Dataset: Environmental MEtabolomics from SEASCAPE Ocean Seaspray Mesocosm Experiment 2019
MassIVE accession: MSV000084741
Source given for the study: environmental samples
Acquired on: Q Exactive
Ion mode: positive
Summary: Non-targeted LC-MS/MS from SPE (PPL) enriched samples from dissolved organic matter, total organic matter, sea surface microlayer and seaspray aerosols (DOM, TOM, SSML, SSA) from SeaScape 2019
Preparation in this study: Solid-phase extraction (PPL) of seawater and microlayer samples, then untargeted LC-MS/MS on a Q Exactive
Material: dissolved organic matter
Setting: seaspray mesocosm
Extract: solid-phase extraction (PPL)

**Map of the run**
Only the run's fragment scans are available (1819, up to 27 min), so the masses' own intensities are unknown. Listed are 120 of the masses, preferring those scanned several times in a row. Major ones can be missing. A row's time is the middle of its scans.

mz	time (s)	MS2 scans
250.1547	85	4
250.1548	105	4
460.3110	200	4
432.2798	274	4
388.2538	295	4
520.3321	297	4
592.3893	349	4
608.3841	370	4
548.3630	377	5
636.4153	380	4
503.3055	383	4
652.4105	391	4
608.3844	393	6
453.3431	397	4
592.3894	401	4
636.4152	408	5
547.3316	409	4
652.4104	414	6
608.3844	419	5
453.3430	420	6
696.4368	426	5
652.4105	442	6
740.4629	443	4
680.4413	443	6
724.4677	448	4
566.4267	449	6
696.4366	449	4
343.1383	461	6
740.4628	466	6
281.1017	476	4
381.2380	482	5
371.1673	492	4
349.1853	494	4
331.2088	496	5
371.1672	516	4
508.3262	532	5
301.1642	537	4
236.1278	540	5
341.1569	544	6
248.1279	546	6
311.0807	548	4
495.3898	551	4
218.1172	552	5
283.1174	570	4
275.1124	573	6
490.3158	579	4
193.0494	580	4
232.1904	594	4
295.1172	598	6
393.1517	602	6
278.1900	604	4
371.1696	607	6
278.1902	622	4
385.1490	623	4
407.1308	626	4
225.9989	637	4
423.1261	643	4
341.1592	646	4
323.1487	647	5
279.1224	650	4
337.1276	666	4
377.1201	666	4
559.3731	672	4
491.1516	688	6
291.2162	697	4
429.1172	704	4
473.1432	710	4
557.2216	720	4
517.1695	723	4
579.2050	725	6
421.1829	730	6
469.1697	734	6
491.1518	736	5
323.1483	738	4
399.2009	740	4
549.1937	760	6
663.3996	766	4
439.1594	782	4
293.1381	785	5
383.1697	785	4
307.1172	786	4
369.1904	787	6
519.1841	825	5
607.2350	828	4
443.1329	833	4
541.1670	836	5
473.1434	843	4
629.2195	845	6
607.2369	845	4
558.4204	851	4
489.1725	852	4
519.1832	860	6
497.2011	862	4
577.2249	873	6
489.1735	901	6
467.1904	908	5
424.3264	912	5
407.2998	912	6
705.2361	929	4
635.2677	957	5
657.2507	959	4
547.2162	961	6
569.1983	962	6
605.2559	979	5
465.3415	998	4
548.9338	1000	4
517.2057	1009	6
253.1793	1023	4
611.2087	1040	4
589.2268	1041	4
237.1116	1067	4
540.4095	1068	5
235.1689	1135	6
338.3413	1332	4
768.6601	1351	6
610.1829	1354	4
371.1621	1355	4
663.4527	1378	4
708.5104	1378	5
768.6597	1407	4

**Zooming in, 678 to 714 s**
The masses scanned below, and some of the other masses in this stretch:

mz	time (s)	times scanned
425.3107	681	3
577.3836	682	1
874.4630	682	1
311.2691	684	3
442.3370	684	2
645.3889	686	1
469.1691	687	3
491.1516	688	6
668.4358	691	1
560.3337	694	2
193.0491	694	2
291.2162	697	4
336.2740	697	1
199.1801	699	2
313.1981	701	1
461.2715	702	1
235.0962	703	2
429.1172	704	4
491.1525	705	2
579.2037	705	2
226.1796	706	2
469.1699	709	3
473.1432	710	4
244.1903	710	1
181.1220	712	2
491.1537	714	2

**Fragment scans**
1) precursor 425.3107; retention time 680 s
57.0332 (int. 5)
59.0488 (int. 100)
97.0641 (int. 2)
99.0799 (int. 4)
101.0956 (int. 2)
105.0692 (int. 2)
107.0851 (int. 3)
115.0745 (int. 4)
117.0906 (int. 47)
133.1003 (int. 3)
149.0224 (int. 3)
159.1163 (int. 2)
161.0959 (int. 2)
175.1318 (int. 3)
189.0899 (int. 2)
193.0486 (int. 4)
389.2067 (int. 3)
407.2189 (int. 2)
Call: [M+H]+ of PPG (7) (C21H44O8); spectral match. CC(O)COC(C)COC(C)COC(C)COC(C)COC(C)COC(C)CO.
Annotated peaks:
- 57.0332 = C3H5O+
- 59.0488 = C3H7O+
- 115.0745 = C6H11O2+
- 117.0906 = C6H13O2+
- 175.1318 = C9H19O3+

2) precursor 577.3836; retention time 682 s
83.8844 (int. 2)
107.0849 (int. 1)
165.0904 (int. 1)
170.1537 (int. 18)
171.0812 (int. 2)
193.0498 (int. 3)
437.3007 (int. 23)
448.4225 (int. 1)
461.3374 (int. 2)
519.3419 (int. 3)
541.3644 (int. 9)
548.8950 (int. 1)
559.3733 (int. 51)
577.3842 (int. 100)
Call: Best ion formula, uncertain: C32H53N2O7+.
Annotated peaks:
- 170.1537 = C10H20NO+
- 193.0498 = C10H9O4+
- 437.3007 = C24H41N2O5+ loss of C8H12O2
- 461.3374 = C27H45N2O4+ loss of C5H8O3
- 519.3419 = C29H47N2O6+ loss of C3H6O
- 559.3733 = C32H51N2O6+ loss of H2O
- 577.3842 = C32H53N2O7+ precursor

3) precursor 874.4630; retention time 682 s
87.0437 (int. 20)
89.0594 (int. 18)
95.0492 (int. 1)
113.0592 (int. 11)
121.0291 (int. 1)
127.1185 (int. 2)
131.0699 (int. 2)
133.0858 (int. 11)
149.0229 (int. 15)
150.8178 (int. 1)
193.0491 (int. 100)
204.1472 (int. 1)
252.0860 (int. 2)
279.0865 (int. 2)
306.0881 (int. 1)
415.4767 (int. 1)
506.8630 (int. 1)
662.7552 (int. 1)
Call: Low-mass fragments fit 133.0858 C6H13O3+, 113.0592 C6H9O2+, 89.0594 C4H9O2+, 87.0437 C4H7O2+. Commonly read as 89.0594 (polyethylene glycol unit), though other structures fit.

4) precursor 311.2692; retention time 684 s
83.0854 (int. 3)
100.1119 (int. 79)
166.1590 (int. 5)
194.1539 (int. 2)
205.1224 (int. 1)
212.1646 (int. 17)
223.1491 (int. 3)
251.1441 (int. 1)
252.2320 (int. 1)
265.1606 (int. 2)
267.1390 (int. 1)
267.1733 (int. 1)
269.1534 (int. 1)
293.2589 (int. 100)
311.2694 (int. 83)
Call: Tentatively 1,8-diazacycloicosane-9,20-dione, O=C1CCCCCCCCCCC(=O)NCCCCCCN1 (C18H34N2O2, [M+H]+).
Ranked candidates for C18H34N2O2 [M+H]+:
- 1,8-diazacycloicosane-9,20-dione, O=C1CCCCCCCCCCC(=O)NCCCCCCN1: 0.52
- none of these: 0.48
Annotated peaks:
- 100.1119 = C6H14N+
- 166.1590 = C11H20N+ loss of C7H15NO2
- 212.1646 = C12H22NO2+ loss of C6H13N
- 293.2589 = C18H33N2O+ loss of H2O
- 311.2694 = C18H35N2O2+ precursor

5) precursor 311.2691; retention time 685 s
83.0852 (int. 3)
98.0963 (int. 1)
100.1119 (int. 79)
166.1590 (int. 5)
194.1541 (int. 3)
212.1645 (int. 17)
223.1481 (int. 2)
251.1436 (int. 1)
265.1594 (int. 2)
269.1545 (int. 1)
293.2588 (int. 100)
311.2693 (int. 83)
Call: Tentatively 1,8-diazacycloicosane-9,20-dione, O=C1CCCCCCCCCCC(=O)NCCCCCCN1 (C18H34N2O2, [M+H]+).
Ranked candidates for C18H34N2O2 [M+H]+:
- 1,8-diazacycloicosane-9,20-dione, O=C1CCCCCCCCCCC(=O)NCCCCCCN1: 0.52
- none of these: 0.48
Annotated peaks:
- 100.1119 = C6H14N+
- 166.1590 = C11H20N+ loss of C7H15NO2
- 212.1645 = C12H22NO2+ loss of C6H13N
- 293.2588 = C18H33N2O+ loss of H2O
- 311.2693 = C18H35N2O2+ precursor

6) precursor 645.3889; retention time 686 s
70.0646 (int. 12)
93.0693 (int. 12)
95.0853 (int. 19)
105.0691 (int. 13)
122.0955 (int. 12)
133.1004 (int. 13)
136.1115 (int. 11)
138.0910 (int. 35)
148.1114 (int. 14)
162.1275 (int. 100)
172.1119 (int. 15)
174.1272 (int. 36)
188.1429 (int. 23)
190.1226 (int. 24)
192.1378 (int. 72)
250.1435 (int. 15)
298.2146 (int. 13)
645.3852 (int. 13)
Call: Low-mass fragments fit 174.1272 C12H16N+, 172.1119 C12H14N+, 162.1275 C11H16N+, 148.1114 C10H14N+, 138.0910 C8H12NO+, 136.1115 C9H14N+, 133.1004 C10H13+, 95.0853 C7H11+, 93.0693 C7H9+, 70.0646 C4H8N+.

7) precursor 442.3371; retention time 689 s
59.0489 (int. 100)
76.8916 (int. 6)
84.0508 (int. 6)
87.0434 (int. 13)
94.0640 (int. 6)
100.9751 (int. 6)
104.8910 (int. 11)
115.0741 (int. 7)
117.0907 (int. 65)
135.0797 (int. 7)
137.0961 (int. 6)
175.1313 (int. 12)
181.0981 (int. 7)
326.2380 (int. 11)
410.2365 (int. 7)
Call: Elutes with scan 1, and the two masses fit one molecule, C21H44O8, as [M+H]+ there and [M+NH4]+ here. Likely PPG (7), CC(O)COC(C)COC(C)COC(C)COC(C)COC(C)COC(C)CO (C21H44O8, [M+NH4]+). Class: Organooxygen compounds. A better scan would help confirm this.
Ranked candidates for C21H44O8 [M+NH4]+:
- PPG (7), CC(O)COC(C)COC(C)COC(C)COC(C)COC(C)COC(C)CO: 0.86
- none of these: 0.14
Annotated peaks:
- 59.0489 = C3H7O+
- 87.0434 = C4H7O2+
- 115.0741 = C6H11O2+
- 117.0907 = C6H13O2+
- 135.0797 = C9H11O+
- 137.0961 = C9H13O+

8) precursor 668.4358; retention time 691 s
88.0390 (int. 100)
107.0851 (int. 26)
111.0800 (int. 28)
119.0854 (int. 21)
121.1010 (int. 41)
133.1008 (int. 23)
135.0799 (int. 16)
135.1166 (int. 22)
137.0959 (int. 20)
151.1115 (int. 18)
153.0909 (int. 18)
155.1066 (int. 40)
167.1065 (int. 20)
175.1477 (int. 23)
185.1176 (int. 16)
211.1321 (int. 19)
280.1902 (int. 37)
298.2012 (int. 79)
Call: Best ion formula, uncertain: C36H62NO10+.
Annotated peaks:
- 88.0390 = C3H6NO2+
- 107.0851 = C8H11+
- 111.0800 = C7H11O+
- 119.0854 = C9H11+
- 121.1010 = C9H13+
- 133.1008 = C10H13+
- 135.0799 = C9H11O+
- 135.1166 = C10H15+
- 137.0959 = C9H13O+
- 151.1115 = C10H15O+
- 153.0909 = C9H13O2+
- 155.1066 = C9H15O2+
- 167.1065 = C10H15O2+
- 175.1477 = C13H19+
- 185.1176 = C10H17O3+
- 211.1321 = C12H19O3+
- 280.1902 = C16H26NO3+
- 298.2012 = C16H28NO4+

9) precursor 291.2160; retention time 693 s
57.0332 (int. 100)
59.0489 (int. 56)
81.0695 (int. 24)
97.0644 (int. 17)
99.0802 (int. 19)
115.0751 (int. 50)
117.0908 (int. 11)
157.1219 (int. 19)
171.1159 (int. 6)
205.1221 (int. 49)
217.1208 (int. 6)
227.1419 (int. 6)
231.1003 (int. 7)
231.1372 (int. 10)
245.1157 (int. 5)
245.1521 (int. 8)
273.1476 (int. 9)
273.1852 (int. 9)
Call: [M+H]+ of C15H30O5; a weak lead is C=CCOCC(C)OCC(C)OCC(C)OCC(C)O or something close to it.
Ranked candidates for C15H30O5 [M+H]+:
- C=CCOCC(C)OCC(C)OCC(C)OCC(C)O: 0.40
- 2-[2-[2-(2-prop-2-enoxypropoxy)propoxy]propoxy]propan-1-ol, C=CCOC(C)COC(C)COC(C)COC(C)CO: 0.18
- none of these: 0.42
Annotated peaks:
- 57.0332 = C3H5O+
- 59.0489 = C3H7O+
- 81.0695 = C6H9+
- 97.0644 = C6H9O+
- 99.0802 = C6H11O+ loss of C9H20O4
- 115.0751 = C6H11O2+ loss of C9H20O3
- 117.0908 = C6H13O2+ loss of C9H18O3
- 157.1219 = C9H17O2+ loss of C6H14O3

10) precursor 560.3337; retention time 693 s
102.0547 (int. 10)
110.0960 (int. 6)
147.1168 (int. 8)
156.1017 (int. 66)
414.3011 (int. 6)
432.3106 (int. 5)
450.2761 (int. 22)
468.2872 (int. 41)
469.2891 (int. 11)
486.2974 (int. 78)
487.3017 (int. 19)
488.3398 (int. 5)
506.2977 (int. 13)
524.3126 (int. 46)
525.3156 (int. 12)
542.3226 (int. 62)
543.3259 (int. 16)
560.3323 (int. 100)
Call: Precursor loses H2O to 542.3226, 2 H2O to 524.3126. Low-mass fragments fit 156.1017 C8H14NO2+, 147.1168 C11H15+, 110.0960 C7H12N+, 102.0547 C4H8NO2+.

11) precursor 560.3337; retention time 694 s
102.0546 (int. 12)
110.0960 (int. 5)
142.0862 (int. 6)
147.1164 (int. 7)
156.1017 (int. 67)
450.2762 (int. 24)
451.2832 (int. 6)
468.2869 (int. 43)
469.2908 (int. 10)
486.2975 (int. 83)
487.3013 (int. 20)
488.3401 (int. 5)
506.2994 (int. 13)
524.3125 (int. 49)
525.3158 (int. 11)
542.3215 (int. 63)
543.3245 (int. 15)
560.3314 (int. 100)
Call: Tentative formulas, best first: C28H51NO8P+, score 0.84; C33H47NNaO5+, score 0.08. Top candidate: [M+H]+ of C28H50NO8P. If C28H51NO8P+: fragment formulas: 542.3215 C28H49NO7P+, 524.3125 C28H47NO6P+, 486.2975 C25H45NO6P+, 468.2869 C25H43NO5P+, 450.2762 C25H41NO4P+, 156.1017 C8H14NO2+, 147.1164 C11H15+, 142.0862 C7H12NO2+, 110.0960 C7H12N+, 102.0546 C4H8NO2+. Precursor loses 2 H2O to 524.3125.

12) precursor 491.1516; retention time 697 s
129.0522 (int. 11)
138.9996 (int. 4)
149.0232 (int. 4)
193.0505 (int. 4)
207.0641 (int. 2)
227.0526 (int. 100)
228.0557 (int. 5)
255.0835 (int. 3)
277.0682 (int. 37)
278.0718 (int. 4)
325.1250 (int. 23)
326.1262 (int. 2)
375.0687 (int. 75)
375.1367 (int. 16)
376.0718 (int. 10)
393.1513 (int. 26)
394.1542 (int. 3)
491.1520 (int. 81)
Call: C22H28NaO11+; most likely C22H28O11 as [M+Na]+. No structure assigned.
Annotated peaks:
- 129.0522 = C4H10NaO3+
- 227.0526 = C8H12NaO6+
- 277.0682 = C12H14NaO6+
- 325.1250 = C14H22NaO7+ loss of C8H6O4
- 375.0687 = C16H16NaO9+ loss of C6H12O2
- 393.1513 = C18H26NaO8+ loss of C4H2O3
- 491.1520 = C22H28NaO11+ precursor

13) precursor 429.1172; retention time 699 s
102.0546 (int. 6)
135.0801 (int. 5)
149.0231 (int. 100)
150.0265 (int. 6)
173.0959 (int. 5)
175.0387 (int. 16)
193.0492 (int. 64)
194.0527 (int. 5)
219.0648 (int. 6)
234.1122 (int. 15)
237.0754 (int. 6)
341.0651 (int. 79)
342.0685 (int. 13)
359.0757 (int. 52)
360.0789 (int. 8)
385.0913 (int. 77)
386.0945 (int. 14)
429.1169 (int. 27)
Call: C22H21O9+; most likely C22H20O9 as [M+H]+. No structure assigned. Class: Carboxylic acids and derivatives.
Ranked candidates for C22H20O9 [M+H]+:
- O=C1OCCOCCOC(=O)c2cccc(c2)C(=O)OCCOC(=O)c2cccc1c2: 0.27
- O=C1OCCOCCOC(=O)c2ccc(cc2)C(=O)OCCOC(=O)c2ccc1cc2: 0.27
- none of these: 0.46
Annotated peaks:
- 135.0801 = C9H11O+
- 149.0231 = C8H5O3+
- 173.0959 = C12H13O+
- 175.0387 = C10H7O3+
- 193.0492 = C10H9O4+
- 219.0648 = C12H11O4+
- 237.0754 = C12H13O5+ loss of C10H8O4
- 341.0651 = C18H13O7+ loss of C4H8O2
- 359.0757 = C18H15O8+ loss of C4H6O
- 385.0913 = C20H17O8+ loss of C2H4O
- 429.1169 = C22H21O9+ precursor

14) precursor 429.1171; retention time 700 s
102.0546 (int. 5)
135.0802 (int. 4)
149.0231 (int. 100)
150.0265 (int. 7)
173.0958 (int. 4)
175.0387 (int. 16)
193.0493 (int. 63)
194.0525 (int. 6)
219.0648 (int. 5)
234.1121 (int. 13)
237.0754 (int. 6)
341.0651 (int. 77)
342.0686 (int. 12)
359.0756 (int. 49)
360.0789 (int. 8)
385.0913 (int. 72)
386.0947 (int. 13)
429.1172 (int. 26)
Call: C22H21O9+; most likely C22H20O9 as [M+H]+. No structure assigned.
Ranked candidates for C22H20O9 [M+H]+:
- O=C1OCCOCCOC(=O)c2cccc(c2)C(=O)OCCOC(=O)c2cccc1c2: 0.27
- O=C1OCCOCCOC(=O)c2ccc(cc2)C(=O)OCCOC(=O)c2ccc1cc2: 0.27
- none of these: 0.46
Annotated peaks:
- 135.0802 = C9H11O+
- 149.0231 = C8H5O3+
- 173.0958 = C12H13O+
- 175.0387 = C10H7O3+
- 193.0493 = C10H9O4+
- 219.0648 = C12H11O4+
- 237.0754 = C12H13O5+ loss of C10H8O4
- 341.0651 = C18H13O7+ loss of C4H8O2
- 359.0756 = C18H15O8+ loss of C4H6O
- 385.0913 = C20H17O8+ loss of C2H4O
- 429.1172 = C22H21O9+ precursor

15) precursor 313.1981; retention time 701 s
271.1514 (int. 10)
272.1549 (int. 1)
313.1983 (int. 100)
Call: Elutes with scan 9, and together they fit one molecule, C15H30O5, as [M+H]+ there and [M+Na]+ here. That would make the ion C15H30NaO5+.
Annotated peaks:
- 271.1514 = C12H24NaO5+ loss of C3H6
- 313.1983 = C15H30NaO5+ precursor

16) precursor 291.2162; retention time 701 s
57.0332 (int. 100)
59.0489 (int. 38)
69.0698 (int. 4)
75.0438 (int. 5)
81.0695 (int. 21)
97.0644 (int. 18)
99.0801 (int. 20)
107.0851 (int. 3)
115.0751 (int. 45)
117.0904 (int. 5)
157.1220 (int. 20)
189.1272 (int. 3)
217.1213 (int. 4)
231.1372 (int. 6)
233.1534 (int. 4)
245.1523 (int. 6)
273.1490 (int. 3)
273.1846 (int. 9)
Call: [M+H]+ of C15H30O5; a weak lead is C=CCOCC(C)OCC(C)OCC(C)OCC(C)O or something close to it.
Ranked candidates for C15H30O5 [M+H]+:
- C=CCOCC(C)OCC(C)OCC(C)OCC(C)O: 0.40
- 2-[2-[2-(2-prop-2-enoxypropoxy)propoxy]propoxy]propan-1-ol, C=CCOC(C)COC(C)COC(C)COC(C)CO: 0.18
- none of these: 0.42
Annotated peaks:
- 57.0332 = C3H5O+
- 59.0489 = C3H7O+
- 75.0438 = C3H7O2+
- 81.0695 = C6H9+
- 97.0644 = C6H9O+
- 99.0801 = C6H11O+ loss of C9H20O4
- 115.0751 = C6H11O2+ loss of C9H20O3
- 117.0904 = C6H13O2+ loss of C9H18O3
- 157.1220 = C9H17O2+ loss of C6H14O3

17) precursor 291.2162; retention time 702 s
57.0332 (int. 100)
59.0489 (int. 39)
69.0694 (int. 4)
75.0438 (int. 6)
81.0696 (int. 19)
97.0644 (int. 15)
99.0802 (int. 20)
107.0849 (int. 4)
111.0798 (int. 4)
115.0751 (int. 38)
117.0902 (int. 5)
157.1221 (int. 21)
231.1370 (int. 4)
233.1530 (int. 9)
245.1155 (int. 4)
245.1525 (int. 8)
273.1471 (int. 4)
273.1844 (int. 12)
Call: [M+H]+ of C15H30O5; a weak lead is C=CCOCC(C)OCC(C)OCC(C)OCC(C)O or something close to it.
Ranked candidates for C15H30O5 [M+H]+:
- C=CCOCC(C)OCC(C)OCC(C)OCC(C)O: 0.40
- 2-[2-[2-(2-prop-2-enoxypropoxy)propoxy]propoxy]propan-1-ol, C=CCOC(C)COC(C)COC(C)COC(C)CO: 0.18
- none of these: 0.42
Annotated peaks:
- 57.0332 = C3H5O+
- 59.0489 = C3H7O+
- 69.0694 = C5H9+
- 75.0438 = C3H7O2+
- 81.0696 = C6H9+
- 97.0644 = C6H9O+
- 99.0802 = C6H11O+ loss of C9H20O4
- 115.0751 = C6H11O2+ loss of C9H20O3
- 117.0902 = C6H13O2+ loss of C9H18O3
- 157.1221 = C9H17O2+ loss of C6H14O3

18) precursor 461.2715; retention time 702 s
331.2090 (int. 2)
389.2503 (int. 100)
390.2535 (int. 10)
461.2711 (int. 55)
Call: C21H42NaO9+; most likely C21H42O9 as [M+Na]+. No structure assigned.
Ranked candidates for C21H42O9 [M+Na]+:
- CC(O)COC(C)COC(C)COC(C)COC(C)COC(C)COCCC(=O)O: 0.24
- CC(O)COC(C)COC(C)COC(C)COC(C)COC(C)COC(C)C(=O)O (in silico): 0.11
- none of these: 0.65
Annotated peaks:
- 389.2503 = C18H38NaO7+ loss of C3H4O2
- 461.2711 = C21H42NaO9+ precursor

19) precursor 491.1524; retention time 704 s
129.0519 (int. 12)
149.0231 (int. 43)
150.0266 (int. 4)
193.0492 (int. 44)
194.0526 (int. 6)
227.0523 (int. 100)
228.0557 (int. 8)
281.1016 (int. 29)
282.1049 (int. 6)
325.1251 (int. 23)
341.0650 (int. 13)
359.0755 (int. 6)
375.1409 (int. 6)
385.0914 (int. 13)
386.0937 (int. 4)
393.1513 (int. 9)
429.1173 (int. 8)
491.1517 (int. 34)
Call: C22H28NaO11+; most likely C22H28O11 as [M+Na]+. No structure assigned. Another ion of the same compound would help confirm this.
Annotated peaks:
- 129.0519 = C4H10NaO3+
- 149.0231 = C8H5O3+
- 193.0492 = C10H9O4+
- 227.0523 = C8H12NaO6+
- 281.1016 = C14H17O6+
- 325.1251 = C14H22NaO7+ loss of C8H6O4
- 375.1409 = C18H24NaO7+ loss of C4H4O4
- 385.0914 = C20H17O8+
- 393.1513 = C18H26NaO8+ loss of C4H2O3
- 491.1517 = C22H28NaO11+ precursor

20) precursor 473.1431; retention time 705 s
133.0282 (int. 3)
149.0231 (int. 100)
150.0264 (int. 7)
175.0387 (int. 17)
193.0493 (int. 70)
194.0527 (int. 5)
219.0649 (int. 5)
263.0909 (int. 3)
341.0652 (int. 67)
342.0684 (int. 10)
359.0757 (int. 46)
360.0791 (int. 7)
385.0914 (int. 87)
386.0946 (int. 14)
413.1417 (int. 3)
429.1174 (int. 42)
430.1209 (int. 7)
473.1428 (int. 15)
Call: [M+H]+ of C24H24O10; a weak lead is O=C1OCCOCCOC(=O)c2cccc(c2)C(=O)OCCOCCOC(=O)c2cccc1c2 or something close to it.
Annotated peaks:
- 149.0231 = C8H5O3+
- 175.0387 = C10H7O3+
- 193.0493 = C10H9O4+
- 219.0649 = C12H11O4+
- 341.0652 = C18H13O7+ loss of C6H12O3
- 359.0757 = C18H15O8+ loss of C6H10O2
- 385.0914 = C20H17O8+ loss of C4H8O2
- 429.1174 = C22H21O9+ loss of C2H4O
- 473.1428 = C24H25O10+ precursor

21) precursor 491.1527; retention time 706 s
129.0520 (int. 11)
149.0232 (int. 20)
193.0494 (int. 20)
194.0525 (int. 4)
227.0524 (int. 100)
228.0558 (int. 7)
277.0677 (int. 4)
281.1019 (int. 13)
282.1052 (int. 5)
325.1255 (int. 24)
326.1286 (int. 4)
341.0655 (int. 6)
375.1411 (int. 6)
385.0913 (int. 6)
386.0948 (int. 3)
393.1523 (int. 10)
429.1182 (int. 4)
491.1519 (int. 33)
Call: C22H28NaO11+; most likely C22H28O11 as [M+Na]+. No structure assigned. A better scan would help confirm this.
Annotated peaks:
- 129.0520 = C4H10NaO3+
- 149.0232 = C8H5O3+
- 193.0494 = C10H9O4+
- 227.0524 = C8H12NaO6+
- 277.0677 = C12H14NaO6+
- 281.1019 = C14H17O6+
- 325.1255 = C14H22NaO7+ loss of C8H6O4
- 375.1411 = C18H24NaO7+ loss of C4H4O4
- 385.0913 = C20H17O8+
- 393.1523 = C20H25O8+ loss of C2H3NaO3
- 491.1519 = C22H28NaO11+ precursor

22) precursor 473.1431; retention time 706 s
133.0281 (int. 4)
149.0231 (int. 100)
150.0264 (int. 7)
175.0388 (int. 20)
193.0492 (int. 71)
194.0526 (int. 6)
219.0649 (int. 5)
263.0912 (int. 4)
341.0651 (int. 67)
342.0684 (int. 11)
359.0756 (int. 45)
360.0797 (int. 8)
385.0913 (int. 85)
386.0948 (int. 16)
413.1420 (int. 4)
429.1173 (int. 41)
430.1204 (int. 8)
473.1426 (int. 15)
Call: [M+H]+ of C24H24O10; a weak lead is O=C1OCCOCCOC(=O)c2cccc(c2)C(=O)OCCOCCOC(=O)c2cccc1c2 or something close to it.
Annotated peaks:
- 149.0231 = C8H5O3+
- 175.0388 = C10H7O3+
- 193.0492 = C10H9O4+
- 219.0649 = C12H11O4+
- 341.0651 = C18H13O7+ loss of C6H12O3
- 359.0756 = C18H15O8+ loss of C6H10O2
- 385.0913 = C20H17O8+ loss of C4H8O2
- 429.1173 = C22H21O9+ loss of C2H4O
- 473.1426 = C24H25O10+ precursor

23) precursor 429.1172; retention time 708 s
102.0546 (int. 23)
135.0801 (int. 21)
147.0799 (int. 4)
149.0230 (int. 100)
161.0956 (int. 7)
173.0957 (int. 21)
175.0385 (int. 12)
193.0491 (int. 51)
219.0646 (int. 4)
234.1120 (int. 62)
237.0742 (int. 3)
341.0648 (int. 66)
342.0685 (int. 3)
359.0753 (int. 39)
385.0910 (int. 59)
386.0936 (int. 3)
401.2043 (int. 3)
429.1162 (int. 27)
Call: C22H21O9+; most likely C22H20O9 as [M+H]+. No structure assigned.
Ranked candidates for C22H20O9 [M+H]+:
- O=C1OCCOCCOC(=O)c2cccc(c2)C(=O)OCCOC(=O)c2cccc1c2: 0.13
- O=C1OCCOCCOC(=O)c2ccc(cc2)C(=O)OCCOC(=O)c2ccc1cc2: 0.13
- none of these: 0.74
Annotated peaks:
- 135.0801 = C9H11O+
- 149.0230 = C8H5O3+
- 161.0956 = C11H13O+
- 173.0957 = C12H13O+
- 175.0385 = C10H7O3+
- 193.0491 = C10H9O4+
- 219.0646 = C12H11O4+
- 341.0648 = C18H13O7+ loss of C4H8O2
- 359.0753 = C18H15O8+ loss of C4H6O
- 385.0910 = C20H17O8+ loss of C2H4O
- 429.1162 = C22H21O9+ precursor

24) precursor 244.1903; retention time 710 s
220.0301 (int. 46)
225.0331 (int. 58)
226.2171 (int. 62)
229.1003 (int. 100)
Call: Composition C13H26NO3+; not identified further. A better scan would help confirm this.

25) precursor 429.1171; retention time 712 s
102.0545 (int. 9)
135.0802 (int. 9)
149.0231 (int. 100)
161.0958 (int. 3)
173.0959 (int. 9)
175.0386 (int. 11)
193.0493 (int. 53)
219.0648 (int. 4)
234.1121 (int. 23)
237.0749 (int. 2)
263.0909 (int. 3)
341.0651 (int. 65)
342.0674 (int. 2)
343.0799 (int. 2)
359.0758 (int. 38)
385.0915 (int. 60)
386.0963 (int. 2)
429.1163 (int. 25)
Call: C22H21O9+; most likely C22H20O9 as [M+H]+. No structure assigned. Class: Carboxylic acids and derivatives.
Ranked candidates for C22H20O9 [M+H]+:
- O=C1OCCOCCOC(=O)c2cccc(c2)C(=O)OCCOC(=O)c2cccc1c2: 0.27
- O=C1OCCOCCOC(=O)c2ccc(cc2)C(=O)OCCOC(=O)c2ccc1cc2: 0.27
- none of these: 0.46
Annotated peaks:
- 135.0802 = C9H11O+
- 149.0231 = C8H5O3+
- 173.0959 = C12H13O+
- 175.0386 = C10H7O3+
- 193.0493 = C10H9O4+
- 219.0648 = C12H11O4+
- 341.0651 = C18H13O7+ loss of C4H8O2
- 359.0758 = C18H15O8+ loss of C4H6O
- 385.0915 = C20H17O8+ loss of C2H4O
- 429.1163 = C22H21O9+ precursor

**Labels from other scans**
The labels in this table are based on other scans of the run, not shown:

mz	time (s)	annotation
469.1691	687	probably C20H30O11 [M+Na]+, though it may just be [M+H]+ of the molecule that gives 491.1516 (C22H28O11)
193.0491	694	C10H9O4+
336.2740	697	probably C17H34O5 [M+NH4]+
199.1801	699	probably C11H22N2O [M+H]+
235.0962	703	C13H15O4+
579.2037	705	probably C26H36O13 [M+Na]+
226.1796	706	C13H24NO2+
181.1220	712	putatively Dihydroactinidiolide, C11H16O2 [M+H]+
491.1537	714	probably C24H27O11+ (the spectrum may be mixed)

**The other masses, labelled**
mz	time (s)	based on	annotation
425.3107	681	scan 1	putatively PPG (7), C21H44O8 [M+H]+, usually a lab contaminant
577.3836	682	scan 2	tentatively C32H53N2O7+
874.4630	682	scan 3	not assigned
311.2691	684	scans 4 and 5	tentatively 1,8-diazacycloicosane-9,20-dione, C18H34N2O2 [M+H]+, usually a lab contaminant
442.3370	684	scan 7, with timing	probably [M+NH4]+ of the molecule that gives 425.3107 (putatively PPG (7)), usually a lab contaminant
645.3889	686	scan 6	not assigned
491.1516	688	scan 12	probably C22H28O11 [M+Na]+
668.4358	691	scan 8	tentatively C36H62NO10+
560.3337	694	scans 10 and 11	not assigned
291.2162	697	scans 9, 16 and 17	tentatively C=CCOCC(C)OCC(C)OCC(C)OCC(C)O or an isomer, C15H30O5 [M+H]+, usually a lab contaminant
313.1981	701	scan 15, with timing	probably [M+Na]+ of the molecule that gives 291.2162 (tentatively C=CCOCC(C)OCC(C)OCC(C)OCC(C)O or an isomer), usually a lab contaminant
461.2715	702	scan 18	probably C21H42O9 [M+Na]+
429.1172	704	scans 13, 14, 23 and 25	probably C22H20O9 [M+H]+
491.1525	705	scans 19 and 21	probably C22H28O11 [M+Na]+
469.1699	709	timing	probably [M+H]+ of the molecule that gives 491.1525 (C22H28O11)
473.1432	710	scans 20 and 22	tentatively O=C1OCCOCCOC(=O)c2cccc(c2)C(=O)OCCOCCOC(=O)c2cccc1c2 or an isomer, C24H24O10 [M+H]+, usually a lab contaminant
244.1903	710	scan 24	probably C13H26NO3+

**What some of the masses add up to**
- At 681 s, 2 masses probably come from one molecule, putatively PPG (7) (C21H44O8), usually a lab contaminant: 425.3107 [M+H]+ and 442.3370 [M+NH4]+.
- At 697 s, 2 masses probably come from one molecule, tentatively C=CCOCC(C)OCC(C)OCC(C)OCC(C)O or an isomer (C15H30O5), usually a lab contaminant: 291.2162 [M+H]+ and 313.1981 [M+Na]+.
- At 705 s, 2 masses probably come from one molecule, C22H28O11: 491.1525 [M+Na]+ and 469.1699 [M+H]+.